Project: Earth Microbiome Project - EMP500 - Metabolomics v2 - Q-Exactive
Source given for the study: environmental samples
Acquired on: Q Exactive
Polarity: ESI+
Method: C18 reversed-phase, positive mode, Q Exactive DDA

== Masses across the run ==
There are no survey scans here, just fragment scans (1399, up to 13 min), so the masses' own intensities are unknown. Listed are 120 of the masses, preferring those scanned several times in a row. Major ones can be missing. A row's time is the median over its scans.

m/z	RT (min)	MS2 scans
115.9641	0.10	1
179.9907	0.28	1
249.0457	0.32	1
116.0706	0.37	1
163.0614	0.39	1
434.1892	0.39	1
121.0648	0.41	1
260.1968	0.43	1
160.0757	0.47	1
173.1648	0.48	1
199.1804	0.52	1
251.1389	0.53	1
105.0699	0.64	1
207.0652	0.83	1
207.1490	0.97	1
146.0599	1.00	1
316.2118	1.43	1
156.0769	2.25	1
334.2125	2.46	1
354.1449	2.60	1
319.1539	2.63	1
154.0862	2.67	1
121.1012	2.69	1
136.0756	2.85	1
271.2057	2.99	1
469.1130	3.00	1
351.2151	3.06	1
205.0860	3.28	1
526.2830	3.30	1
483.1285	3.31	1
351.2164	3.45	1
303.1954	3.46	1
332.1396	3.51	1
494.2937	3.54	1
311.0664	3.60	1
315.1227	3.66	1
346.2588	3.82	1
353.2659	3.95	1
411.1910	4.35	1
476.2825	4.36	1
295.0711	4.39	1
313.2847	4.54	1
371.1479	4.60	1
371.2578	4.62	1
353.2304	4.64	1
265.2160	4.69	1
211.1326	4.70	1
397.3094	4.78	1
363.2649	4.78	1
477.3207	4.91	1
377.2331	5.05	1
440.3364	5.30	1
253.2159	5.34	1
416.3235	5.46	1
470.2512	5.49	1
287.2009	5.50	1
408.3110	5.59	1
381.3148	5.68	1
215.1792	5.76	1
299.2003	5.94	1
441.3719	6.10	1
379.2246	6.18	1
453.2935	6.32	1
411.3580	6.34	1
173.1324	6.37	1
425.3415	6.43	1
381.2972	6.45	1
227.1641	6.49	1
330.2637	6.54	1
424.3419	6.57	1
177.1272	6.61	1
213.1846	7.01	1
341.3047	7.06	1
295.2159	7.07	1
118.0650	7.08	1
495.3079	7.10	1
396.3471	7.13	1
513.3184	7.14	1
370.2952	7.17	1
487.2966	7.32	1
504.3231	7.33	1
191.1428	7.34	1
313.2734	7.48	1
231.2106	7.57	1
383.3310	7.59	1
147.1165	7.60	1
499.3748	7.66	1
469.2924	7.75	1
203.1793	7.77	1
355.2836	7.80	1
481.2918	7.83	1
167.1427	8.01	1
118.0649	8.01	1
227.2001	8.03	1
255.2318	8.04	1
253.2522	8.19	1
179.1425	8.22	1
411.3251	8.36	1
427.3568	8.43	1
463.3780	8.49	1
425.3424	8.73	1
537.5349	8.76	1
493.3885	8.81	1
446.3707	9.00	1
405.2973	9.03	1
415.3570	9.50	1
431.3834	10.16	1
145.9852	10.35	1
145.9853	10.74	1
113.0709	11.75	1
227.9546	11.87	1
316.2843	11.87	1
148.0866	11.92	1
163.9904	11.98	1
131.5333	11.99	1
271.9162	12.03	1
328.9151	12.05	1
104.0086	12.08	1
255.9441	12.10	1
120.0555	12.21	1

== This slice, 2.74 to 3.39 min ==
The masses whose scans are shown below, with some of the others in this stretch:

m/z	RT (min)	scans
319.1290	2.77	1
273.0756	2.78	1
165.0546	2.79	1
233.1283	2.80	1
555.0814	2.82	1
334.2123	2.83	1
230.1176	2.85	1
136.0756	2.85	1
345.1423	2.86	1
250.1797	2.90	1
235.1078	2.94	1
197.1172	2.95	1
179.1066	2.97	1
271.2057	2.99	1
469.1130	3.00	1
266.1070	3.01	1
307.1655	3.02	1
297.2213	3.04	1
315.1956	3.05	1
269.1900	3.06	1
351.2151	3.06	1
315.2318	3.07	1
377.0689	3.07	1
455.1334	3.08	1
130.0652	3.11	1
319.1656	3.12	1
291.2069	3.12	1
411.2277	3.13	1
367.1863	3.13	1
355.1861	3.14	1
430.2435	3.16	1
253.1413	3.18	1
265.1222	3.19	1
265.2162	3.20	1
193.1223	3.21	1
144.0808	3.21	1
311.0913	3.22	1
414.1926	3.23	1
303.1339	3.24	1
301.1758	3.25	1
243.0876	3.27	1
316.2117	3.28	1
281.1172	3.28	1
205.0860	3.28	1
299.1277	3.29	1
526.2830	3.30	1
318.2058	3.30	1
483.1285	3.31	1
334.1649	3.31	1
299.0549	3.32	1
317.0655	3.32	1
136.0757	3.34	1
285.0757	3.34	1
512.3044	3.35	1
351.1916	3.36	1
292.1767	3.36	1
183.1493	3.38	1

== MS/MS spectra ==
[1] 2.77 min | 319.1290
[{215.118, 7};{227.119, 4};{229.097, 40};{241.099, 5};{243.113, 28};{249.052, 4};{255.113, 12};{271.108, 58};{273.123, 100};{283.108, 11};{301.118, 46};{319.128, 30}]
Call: Ion formula probably C16H19N2O5+. Estimated probability 0.81.
Annotated peaks:
- 319.128 C16H19N2O5+ precursor
- 301.118 C16H17N2O4+ (H2O lost)
- 283.108 C16H15N2O3+ (2 H2O lost)
- 273.123 C15H17N2O3+ (CH2O2 lost)
- 271.108 C15H15N2O3+ (CH4O2 lost)
- 255.113 C15H15N2O2+ (CH2O2 + H2O lost)
- 243.113 C14H15N2O2+ (C2H4O3 lost)
- 229.097 C13H13N2O2+ (C3H6O3 lost)
- 215.118 C13H15N2O+

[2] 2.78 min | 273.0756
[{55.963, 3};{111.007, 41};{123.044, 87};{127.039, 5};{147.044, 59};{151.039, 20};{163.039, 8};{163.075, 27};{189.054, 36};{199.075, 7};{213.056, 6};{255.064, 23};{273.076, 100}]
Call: The ion is C15H13O5+. Estimated probability 1.00.
Annotated peaks:
- 273.076 C15H13O5+ precursor
- 255.064 C15H11O4+ (H2O lost)
- 199.075 C13H11O2+ (C2H2O3 lost)
- 189.054 C11H9O3+ (C4H4O2 lost)
- 163.039 C9H7O3+
- 151.039 C8H7O3+
- 147.044 C9H7O2+
- 127.039 C6H7O3+
- 123.044 C7H7O2+
- 111.007 C5H3O3+

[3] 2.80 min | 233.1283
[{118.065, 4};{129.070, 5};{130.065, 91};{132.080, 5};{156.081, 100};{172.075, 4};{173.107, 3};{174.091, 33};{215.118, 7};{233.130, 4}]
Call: Tentatively N-acetyl-l-tryptophanol, CC(=O)NC(CO)Cc1c[nH]c2ccccc12 (C13H16N2O2, [M+H]+). Estimated probability 0.62. Class: Indoles and derivatives.
Structure candidates for C13H16N2O2 [M+H]+, most likely first:
- N-acetyl-l-tryptophanol, CC(=O)NC(CO)Cc1c[nH]c2ccccc12, p=62%
- not listed, p=38%
Annotated peaks:
- 233.130 C13H17N2O2+ precursor
- 215.118 C13H15N2O+ (H2O lost)
- 174.091 C11H12NO+ (C2H5NO lost)
- 156.081 C11H10N+ (C2H7NO2 lost)
- 132.080 C9H10N+
- 130.065 C9H8N+
- 129.070 C10H9+
- 118.065 C8H8N+

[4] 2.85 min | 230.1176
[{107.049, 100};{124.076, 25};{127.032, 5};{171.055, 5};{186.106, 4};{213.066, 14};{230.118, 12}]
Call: The ion is C14H16NO2+. Estimated probability 0.99.
Annotated peaks:
- 230.118 C14H16NO2+ precursor
- 124.076 C7H10NO+
- 107.049 C7H7O+

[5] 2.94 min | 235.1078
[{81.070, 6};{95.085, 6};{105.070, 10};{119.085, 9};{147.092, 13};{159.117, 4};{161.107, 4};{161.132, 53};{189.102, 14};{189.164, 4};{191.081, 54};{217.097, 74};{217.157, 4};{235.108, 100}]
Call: Ion formula probably C12H15N2O3+. Estimated probability 0.68.
Structure candidates for C12H14N2O3 [M+H]+, most likely first:
- 4-(2-hydroxyethyl)-6,7-dimethyl-1H-quinoxaline-2,3-dione, Cc1cc2[nH]c(=O)c(=O)n(CCO)c2cc1C, p=31%
- 6-methyl-4-morpholin-4-yl-1H-furo[3,4-c]pyridin-3-one, Cc1cc2c(c(N3CCOCC3)n1)C(=O)OC2, p=4%
- not listed, p=65%
Annotated peaks:
- 235.108 C12H15N2O3+ precursor
- 217.097 C12H13N2O2+ (H2O lost)
- 191.081 C10H11N2O2+ (C2H4O lost)
- 189.102 C11H13N2O+ (CH2O2 lost)
- 161.107 C10H13N2+ (C2H2O3 lost)
- 147.092 C9H11N2+ (C3H4O3 lost)
- 119.085 C9H11+
- 105.070 C8H9+
- 95.085 C7H11+
- 81.070 C6H9+

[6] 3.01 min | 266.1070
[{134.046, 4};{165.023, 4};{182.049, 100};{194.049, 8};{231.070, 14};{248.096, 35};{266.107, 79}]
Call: Likely CSc1nc(NCC=C(C)CO)c2[nH]cnc2n1 (C11H15N5OS, [M+H]+). Estimated probability 0.80.
Structure candidates for C11H15N5OS [M+H]+, most likely first:
- CSc1nc(NCC=C(C)CO)c2[nH]cnc2n1, p=80%
- not listed, p=20%
Annotated peaks:
- 266.107 C11H16N5OS+ precursor
- 248.096 C11H14N5S+ (H2O lost)
- 231.070 C11H11N4S+ (H2O + NH3 lost)
- 194.049 C7H8N5S+ (piece *CNc1nc(SC)nc2nc[nH]c12)
- 182.049 C6H8N5S+ (piece *Nc1nc(SC)nc2nc[nH]c12)
- 165.023 C6H5N4S+ (piece *c1nc(SC)nc2nc[nH]c12)
- 134.046 C5H4N5+

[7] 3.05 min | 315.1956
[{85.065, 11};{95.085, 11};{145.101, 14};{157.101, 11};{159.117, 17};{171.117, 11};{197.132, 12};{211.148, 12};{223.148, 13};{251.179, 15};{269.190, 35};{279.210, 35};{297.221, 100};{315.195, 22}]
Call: The ion is C20H27O3+. Estimated probability 1.00.
Annotated peaks:
- 315.195 C20H27O3+ precursor
- 269.190 C19H25O+ (CH2O2 lost)
- 251.179 C19H23+ (CH2O2 + H2O lost)
- 223.148 C17H19+ (C3H8O3 lost)
- 211.148 C16H19+
- 197.132 C15H17+
- 171.117 C13H15+
- 159.117 C12H15+
- 157.101 C12H13+
- 145.101 C11H13+
- 95.085 C7H11+
- 85.065 C5H9O+

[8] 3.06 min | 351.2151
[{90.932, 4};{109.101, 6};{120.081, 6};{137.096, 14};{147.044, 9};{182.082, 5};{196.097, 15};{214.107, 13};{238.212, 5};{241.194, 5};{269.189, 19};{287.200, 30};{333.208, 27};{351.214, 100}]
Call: Losses from the precursor: CH2O2 + H2O to 287.200. Fragments with one fitting formula: 137.096 C9H13O+, 120.081 C8H10N+, 109.101 C8H13+.

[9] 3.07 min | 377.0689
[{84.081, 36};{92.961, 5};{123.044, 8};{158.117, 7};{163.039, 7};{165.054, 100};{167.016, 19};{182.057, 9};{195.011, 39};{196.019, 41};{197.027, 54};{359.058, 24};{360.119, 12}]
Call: Losses from the precursor: H2O to 359.058. Fragments with one fitting formula: 123.044 C7H7O2+, 84.081 C5H10N+.

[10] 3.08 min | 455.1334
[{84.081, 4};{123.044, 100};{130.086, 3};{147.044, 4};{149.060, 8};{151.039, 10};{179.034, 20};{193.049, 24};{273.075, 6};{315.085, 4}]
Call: Ion C24H23O9+, likely [M+H]+ of C24H22O9; structure open. Estimated probability 0.71.
Annotated peaks:
- 273.075 C15H13O5+
- 193.049 C10H9O4+
- 179.034 C9H7O4+
- 151.039 C8H7O3+
- 149.060 C9H9O2+
- 123.044 C7H7O2+

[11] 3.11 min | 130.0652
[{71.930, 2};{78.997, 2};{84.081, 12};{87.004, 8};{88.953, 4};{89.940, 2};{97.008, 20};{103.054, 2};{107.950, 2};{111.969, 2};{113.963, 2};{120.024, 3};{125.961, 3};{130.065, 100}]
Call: Ion formula probably C9H8N+.

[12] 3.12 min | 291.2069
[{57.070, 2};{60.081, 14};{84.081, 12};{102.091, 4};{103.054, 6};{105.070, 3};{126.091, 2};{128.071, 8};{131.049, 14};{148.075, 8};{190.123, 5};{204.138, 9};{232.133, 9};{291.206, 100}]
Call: Ion formula probably C17H27N2O2+. Estimated probability 0.54.
Annotated peaks:
- 291.206 C17H27N2O2+ precursor
- 232.133 C14H18NO2+ (C3H9N lost)
- 204.138 C13H18NO+ (C4H9NO lost)
- 190.123 C12H16NO+
- 148.075 C9H10NO+
- 131.049 C9H7O+
- 128.071 C6H10NO2+
- 126.091 C7H12NO+
- 105.070 C8H9+
- 103.054 C8H7+
- 102.091 C5H12NO+
- 84.081 C5H10N+
- 60.081 C3H10N+
- 57.070 C4H9+

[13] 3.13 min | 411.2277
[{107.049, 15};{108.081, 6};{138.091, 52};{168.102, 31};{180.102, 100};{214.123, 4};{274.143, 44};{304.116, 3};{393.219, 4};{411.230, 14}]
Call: Ion C24H31N2O4+, likely [M+H]+ of C24H30N2O4; structure open. Estimated probability 0.88.
Annotated peaks:
- 411.230 C24H31N2O4+ precursor
- 274.143 C16H20NO3+
- 180.102 C10H14NO2+
- 168.102 C9H14NO2+
- 138.091 C8H12NO+
- 108.081 C7H10N+
- 107.049 C7H7O+

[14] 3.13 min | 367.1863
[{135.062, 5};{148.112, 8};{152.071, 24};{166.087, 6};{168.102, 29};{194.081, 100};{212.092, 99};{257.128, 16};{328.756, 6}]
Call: Ion formula probably C18H27N2O6+. Estimated probability 0.51.
Annotated peaks:
- 257.128 C15H17N2O2+
- 212.092 C10H14NO4+
- 194.081 C10H12NO3+
- 168.102 C9H14NO2+
- 166.087 C9H12NO2+
- 152.071 C8H10NO2+
- 148.112 C10H14N+

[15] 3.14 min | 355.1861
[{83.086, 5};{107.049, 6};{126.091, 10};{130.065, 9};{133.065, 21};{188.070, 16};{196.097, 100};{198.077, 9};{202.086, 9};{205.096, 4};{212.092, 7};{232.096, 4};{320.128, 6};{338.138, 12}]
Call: Ion formula probably C17H27N2O6+. This ion alone may not settle the call. Estimated probability 0.79.
Annotated peaks:
- 212.092 C10H14NO4+
- 198.077 C9H12NO4+
- 196.097 C10H14NO3+
- 188.070 C11H10NO2+
- 133.065 C9H9O+
- 130.065 C9H8N+
- 126.091 C7H12NO+
- 107.049 C7H7O+
- 83.086 C6H11+

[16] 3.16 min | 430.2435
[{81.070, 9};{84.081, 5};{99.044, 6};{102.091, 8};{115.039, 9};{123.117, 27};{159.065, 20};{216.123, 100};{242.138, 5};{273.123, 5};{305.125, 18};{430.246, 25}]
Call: Likely COC(=O)CCC(=O)OCCN1C(C)(C)CC(OC(=O)CCC(=O)OC)CC1(C)C (C21H35NO8, [M+H]+). Estimated probability 0.76. Class: Carboxylic acids and derivatives.
Structure candidates for C21H35NO8 [M+H]+, most likely first:
- COC(=O)CCC(=O)OCCN1C(C)(C)CC(OC(=O)CCC(=O)OC)CC1(C)C, p=76%
- not listed, p=24%
Annotated peaks:
- 430.246 C21H36NO8+ precursor
- 242.138 C12H20NO4+
- 216.123 C10H18NO4+
- 159.065 C7H11O4+ (piece *CCOC(=O)CCC(=O)OC)
- 123.117 C9H15+
- 115.039 C5H7O3+ (piece *C(=O)CCC(=O)OC)
- 102.091 C5H12NO+
- 99.044 C5H7O2+
- 84.081 C5H10N+ tetrahydropyridinium (piperidine type)
- 81.070 C6H9+

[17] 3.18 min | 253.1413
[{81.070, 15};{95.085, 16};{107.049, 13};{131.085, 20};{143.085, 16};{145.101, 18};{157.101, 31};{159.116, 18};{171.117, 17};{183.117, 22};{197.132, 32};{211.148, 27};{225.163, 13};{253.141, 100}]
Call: Ion formula probably C12H22NaO4+. The call may need more than this one scan. Estimated probability 0.62.
Annotated peaks:
- 253.141 C12H22NaO4+ precursor
- 159.116 C12H15+
- 157.101 C12H13+
- 145.101 C11H13+
- 143.085 C11H11+
- 131.085 C10H11+
- 107.049 C7H7O+
- 95.085 C7H11+
- 81.070 C6H9+

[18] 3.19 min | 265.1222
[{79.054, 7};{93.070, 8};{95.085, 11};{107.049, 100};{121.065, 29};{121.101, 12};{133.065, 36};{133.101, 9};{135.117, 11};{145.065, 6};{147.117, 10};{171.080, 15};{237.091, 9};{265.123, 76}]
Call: The ion is C18H17O2+. Estimated probability 1.00.
Annotated peaks:
- 265.123 C18H17O2+ precursor
- 237.091 C16H13O2+ (C2H4 lost)
- 171.080 C12H11O+ (C6H6O lost)
- 145.065 C10H9O+
- 133.065 C9H9O+
- 121.065 C8H9O+
- 107.049 C7H7O+
- 95.085 C7H11+
- 93.070 C7H9+
- 79.054 C6H7+

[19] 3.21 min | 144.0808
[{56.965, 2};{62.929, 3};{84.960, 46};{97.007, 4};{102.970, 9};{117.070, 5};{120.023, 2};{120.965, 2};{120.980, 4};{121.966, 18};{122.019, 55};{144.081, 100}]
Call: The ion is C10H10N+. This ion alone may not settle the call. Much of the strong signal is not assigned to this ion.

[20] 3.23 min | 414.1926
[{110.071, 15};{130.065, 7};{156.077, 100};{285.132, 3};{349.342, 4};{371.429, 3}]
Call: Candidate ion formulas, none certain: C24H24N5O2+ 0.13. Fragments with one fitting formula: 156.077 C6H10N3O2+, 130.065 C9H8N+, 110.071 C5H8N3+.

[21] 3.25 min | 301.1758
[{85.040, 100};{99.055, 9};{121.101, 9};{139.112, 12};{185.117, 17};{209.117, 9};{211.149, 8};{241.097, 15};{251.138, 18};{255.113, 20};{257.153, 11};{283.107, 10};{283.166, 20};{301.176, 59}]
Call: Candidate ion formulas, none certain: C14H25N2O5+ 0.85. Top candidate: [M+H]+ of C14H24N2O5. If C14H25N2O5+: assigned ions: 283.166 C14H23N2O4+, 209.117 C12H17O3+, 185.117 C10H17O3+, 139.112 C9H15O+, 99.055 C4H7N2O+, 85.040 C3H5N2O+. Losses from the precursor: H2O to 283.166.

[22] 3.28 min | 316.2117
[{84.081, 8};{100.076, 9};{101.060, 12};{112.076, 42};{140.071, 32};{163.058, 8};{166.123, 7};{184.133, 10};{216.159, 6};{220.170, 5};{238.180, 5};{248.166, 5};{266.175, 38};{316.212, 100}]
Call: Ion C16H30NO5+, likely [M+H]+ of C16H29NO5; structure open. Estimated probability 0.84.
Annotated peaks:
- 316.212 C16H30NO5+ precursor
- 266.175 C15H24NO3+
- 238.180 C14H24NO2+ (C2H6O3 lost)
- 220.170 C14H22NO+
- 216.159 C11H22NO3+
- 184.133 C10H18NO2+
- 166.123 C10H16NO+
- 140.071 C7H10NO2+
- 112.076 C6H10NO+
- 101.060 C5H9O2+
- 100.076 C5H10NO+
- 84.081 C5H10N+

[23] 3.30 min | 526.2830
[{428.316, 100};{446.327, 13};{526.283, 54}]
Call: Ion formula probably C27H44NO7S+. Estimated probability 0.69.
Annotated peaks:
- 526.283 C27H44NO7S+ precursor
- 446.327 C27H44NO4+ (SO3 lost)
- 428.316 C27H42NO3+ (H2O4S lost)

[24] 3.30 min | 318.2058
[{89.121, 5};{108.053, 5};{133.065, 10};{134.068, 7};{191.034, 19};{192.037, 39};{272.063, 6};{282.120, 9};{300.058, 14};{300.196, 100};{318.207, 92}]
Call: Ion formula probably C19H28NO3+. Estimated probability 0.80.
Annotated peaks:
- 318.207 C19H28NO3+ precursor
- 300.196 C19H26NO2+ (H2O lost)
- 133.065 C9H9O+

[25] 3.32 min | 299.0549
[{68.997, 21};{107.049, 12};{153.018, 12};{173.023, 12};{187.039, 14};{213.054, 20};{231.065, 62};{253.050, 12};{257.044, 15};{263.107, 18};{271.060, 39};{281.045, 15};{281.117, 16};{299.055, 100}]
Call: The ion is C16H11O6+. Estimated probability 1.00.
Annotated peaks:
- 299.055 C16H11O6+ precursor
- 281.045 C16H9O5+ (H2O lost)
- 271.060 C15H11O5+ (CO lost)
- 257.044 C14H9O5+ (C2H2O lost)
- 253.050 C15H9O4+ (CH2O2 lost)
- 213.054 C13H9O3+ (C3H2O3 lost)
- 187.039 C11H7O3+
- 153.018 C7H5O4+
- 68.997 C3HO2+

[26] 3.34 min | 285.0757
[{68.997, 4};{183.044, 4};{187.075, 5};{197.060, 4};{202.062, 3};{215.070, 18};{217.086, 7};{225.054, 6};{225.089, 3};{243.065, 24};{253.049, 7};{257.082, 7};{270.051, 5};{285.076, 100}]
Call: Ion C16H13O5+, likely [M+H]+ of C16H12O5; structure open. Estimated probability 0.87.
Annotated peaks:
- 285.076 C16H13O5+ precursor
- 270.051 C15H10O5+•
- 257.082 C15H13O4+ (CO lost)
- 253.049 C15H9O4+ (CH4O lost)
- 243.065 C14H11O4+ (C2H2O lost)
- 225.054 C14H9O3+ (C2H4O2 lost)
- 215.070 C13H11O3+ (C3H2O2 lost)
- 202.062 C12H10O3+•
- 197.060 C13H9O2+ (C3H4O3 lost)
- 187.075 C12H11O2+ (C4H2O3 lost)
- 183.044 C12H7O2+
- 68.997 C3HO2+

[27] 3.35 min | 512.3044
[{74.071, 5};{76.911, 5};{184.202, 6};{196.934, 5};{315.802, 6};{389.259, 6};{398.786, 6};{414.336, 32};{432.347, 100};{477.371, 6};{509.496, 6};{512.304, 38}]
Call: Ion formula probably C27H46NO6S+. Estimated probability 0.50.
Annotated peaks:
- 512.304 C27H46NO6S+ precursor
- 432.347 C27H46NO3+ (SO3 lost)
- 414.336 C27H44NO2+ (H2O4S lost)

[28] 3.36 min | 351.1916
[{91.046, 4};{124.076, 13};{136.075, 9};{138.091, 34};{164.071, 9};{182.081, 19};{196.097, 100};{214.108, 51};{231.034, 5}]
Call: Ion formula probably C18H27N2O5+. A better scan would help confirm this. Estimated probability 0.73.
Annotated peaks:
- 214.108 C10H16NO4+
- 196.097 C10H14NO3+
- 182.081 C9H12NO3+
- 164.071 C9H10NO2+
- 138.091 C8H12NO+
- 136.075 C8H10NO+
- 124.076 C7H10NO+

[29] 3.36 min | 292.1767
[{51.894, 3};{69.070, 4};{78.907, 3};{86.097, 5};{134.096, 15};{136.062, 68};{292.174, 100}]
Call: Candidate ion formulas, none certain: C14H22N5O2+ 0.59. Top candidate: [M+H]+ of C14H21N5O2. If C14H22N5O2+: fragments: 136.062 C5H6N5+, 134.096 C9H12N+, 86.097 C5H12N+, 69.070 C5H9+.

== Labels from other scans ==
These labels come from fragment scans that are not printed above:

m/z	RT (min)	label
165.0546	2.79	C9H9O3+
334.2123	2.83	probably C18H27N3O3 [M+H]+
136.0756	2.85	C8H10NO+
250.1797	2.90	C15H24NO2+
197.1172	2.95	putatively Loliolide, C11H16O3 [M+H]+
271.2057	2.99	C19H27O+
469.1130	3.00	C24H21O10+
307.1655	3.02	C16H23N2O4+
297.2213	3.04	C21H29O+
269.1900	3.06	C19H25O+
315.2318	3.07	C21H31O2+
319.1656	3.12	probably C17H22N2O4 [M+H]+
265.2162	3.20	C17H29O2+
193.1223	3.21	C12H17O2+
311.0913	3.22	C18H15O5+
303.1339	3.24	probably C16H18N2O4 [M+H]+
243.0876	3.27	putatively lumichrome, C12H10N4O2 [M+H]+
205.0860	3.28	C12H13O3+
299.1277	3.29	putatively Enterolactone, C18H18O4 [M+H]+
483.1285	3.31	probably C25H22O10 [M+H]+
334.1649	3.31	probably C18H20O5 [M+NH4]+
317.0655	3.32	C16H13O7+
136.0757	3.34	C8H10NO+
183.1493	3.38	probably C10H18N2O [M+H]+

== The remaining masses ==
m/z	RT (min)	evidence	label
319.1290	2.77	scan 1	tentatively C16H19N2O5+
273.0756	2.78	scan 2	C15H13O5+
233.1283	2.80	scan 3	tentatively N-acetyl-l-tryptophanol, C13H16N2O2 [M+H]+
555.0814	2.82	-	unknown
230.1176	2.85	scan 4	C14H16NO2+
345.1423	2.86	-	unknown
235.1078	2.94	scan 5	tentatively C12H15N2O3+
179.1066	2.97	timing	probably [M+H-H2O]+ of the molecule that gives 197.1172 (putatively Loliolide)
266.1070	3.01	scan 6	likely CSc1nc(NCC=C(C)CO)c2[nH]cnc2n1, C11H15N5OS [M+H]+
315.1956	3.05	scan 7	C20H27O3+
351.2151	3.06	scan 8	unknown
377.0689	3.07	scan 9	unknown
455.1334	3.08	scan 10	probably C24H22O9 [M+H]+
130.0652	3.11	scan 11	tentatively C9H8N+
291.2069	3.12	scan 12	tentatively C17H27N2O2+
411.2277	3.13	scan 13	probably C24H30N2O4 [M+H]+
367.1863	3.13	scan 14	tentatively C18H27N2O6+
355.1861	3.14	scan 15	tentatively C17H27N2O6+
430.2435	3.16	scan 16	likely COC(=O)CCC(=O)OCCN1C(C)(C)CC(OC(=O)CCC(=O)OC)CC1(C)C, C21H35NO8 [M+H]+, usually a lab contaminant
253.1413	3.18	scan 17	tentatively C12H22NaO4+
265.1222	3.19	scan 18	C18H17O2+
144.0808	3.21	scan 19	probably C10H10N+ (the spectrum may be mixed)
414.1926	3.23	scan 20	unknown
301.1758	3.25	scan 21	unknown
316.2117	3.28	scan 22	probably C16H29NO5 [M+H]+
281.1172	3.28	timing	probably [M+H-H2O]+ of the molecule that gives 299.1277 (putatively Enterolactone)
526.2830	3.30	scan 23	tentatively C27H44NO7S+
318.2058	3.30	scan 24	tentatively C19H28NO3+
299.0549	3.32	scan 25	C16H11O6+
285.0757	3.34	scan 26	probably C16H12O5 [M+H]+
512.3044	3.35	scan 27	tentatively C27H46NO6S+
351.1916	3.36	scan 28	tentatively C18H27N2O5+
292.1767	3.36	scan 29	unknown

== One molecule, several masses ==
- At 2.95 min, 2 masses probably come from one molecule, putatively Loliolide (C11H16O3): 197.1172 [M+H]+ and 179.1066 [M+H-H2O]+.
- At 3.29 min, 2 masses probably come from one molecule, putatively Enterolactone (C18H18O4): 299.1277 [M+H]+ and 281.1172 [M+H-H2O]+.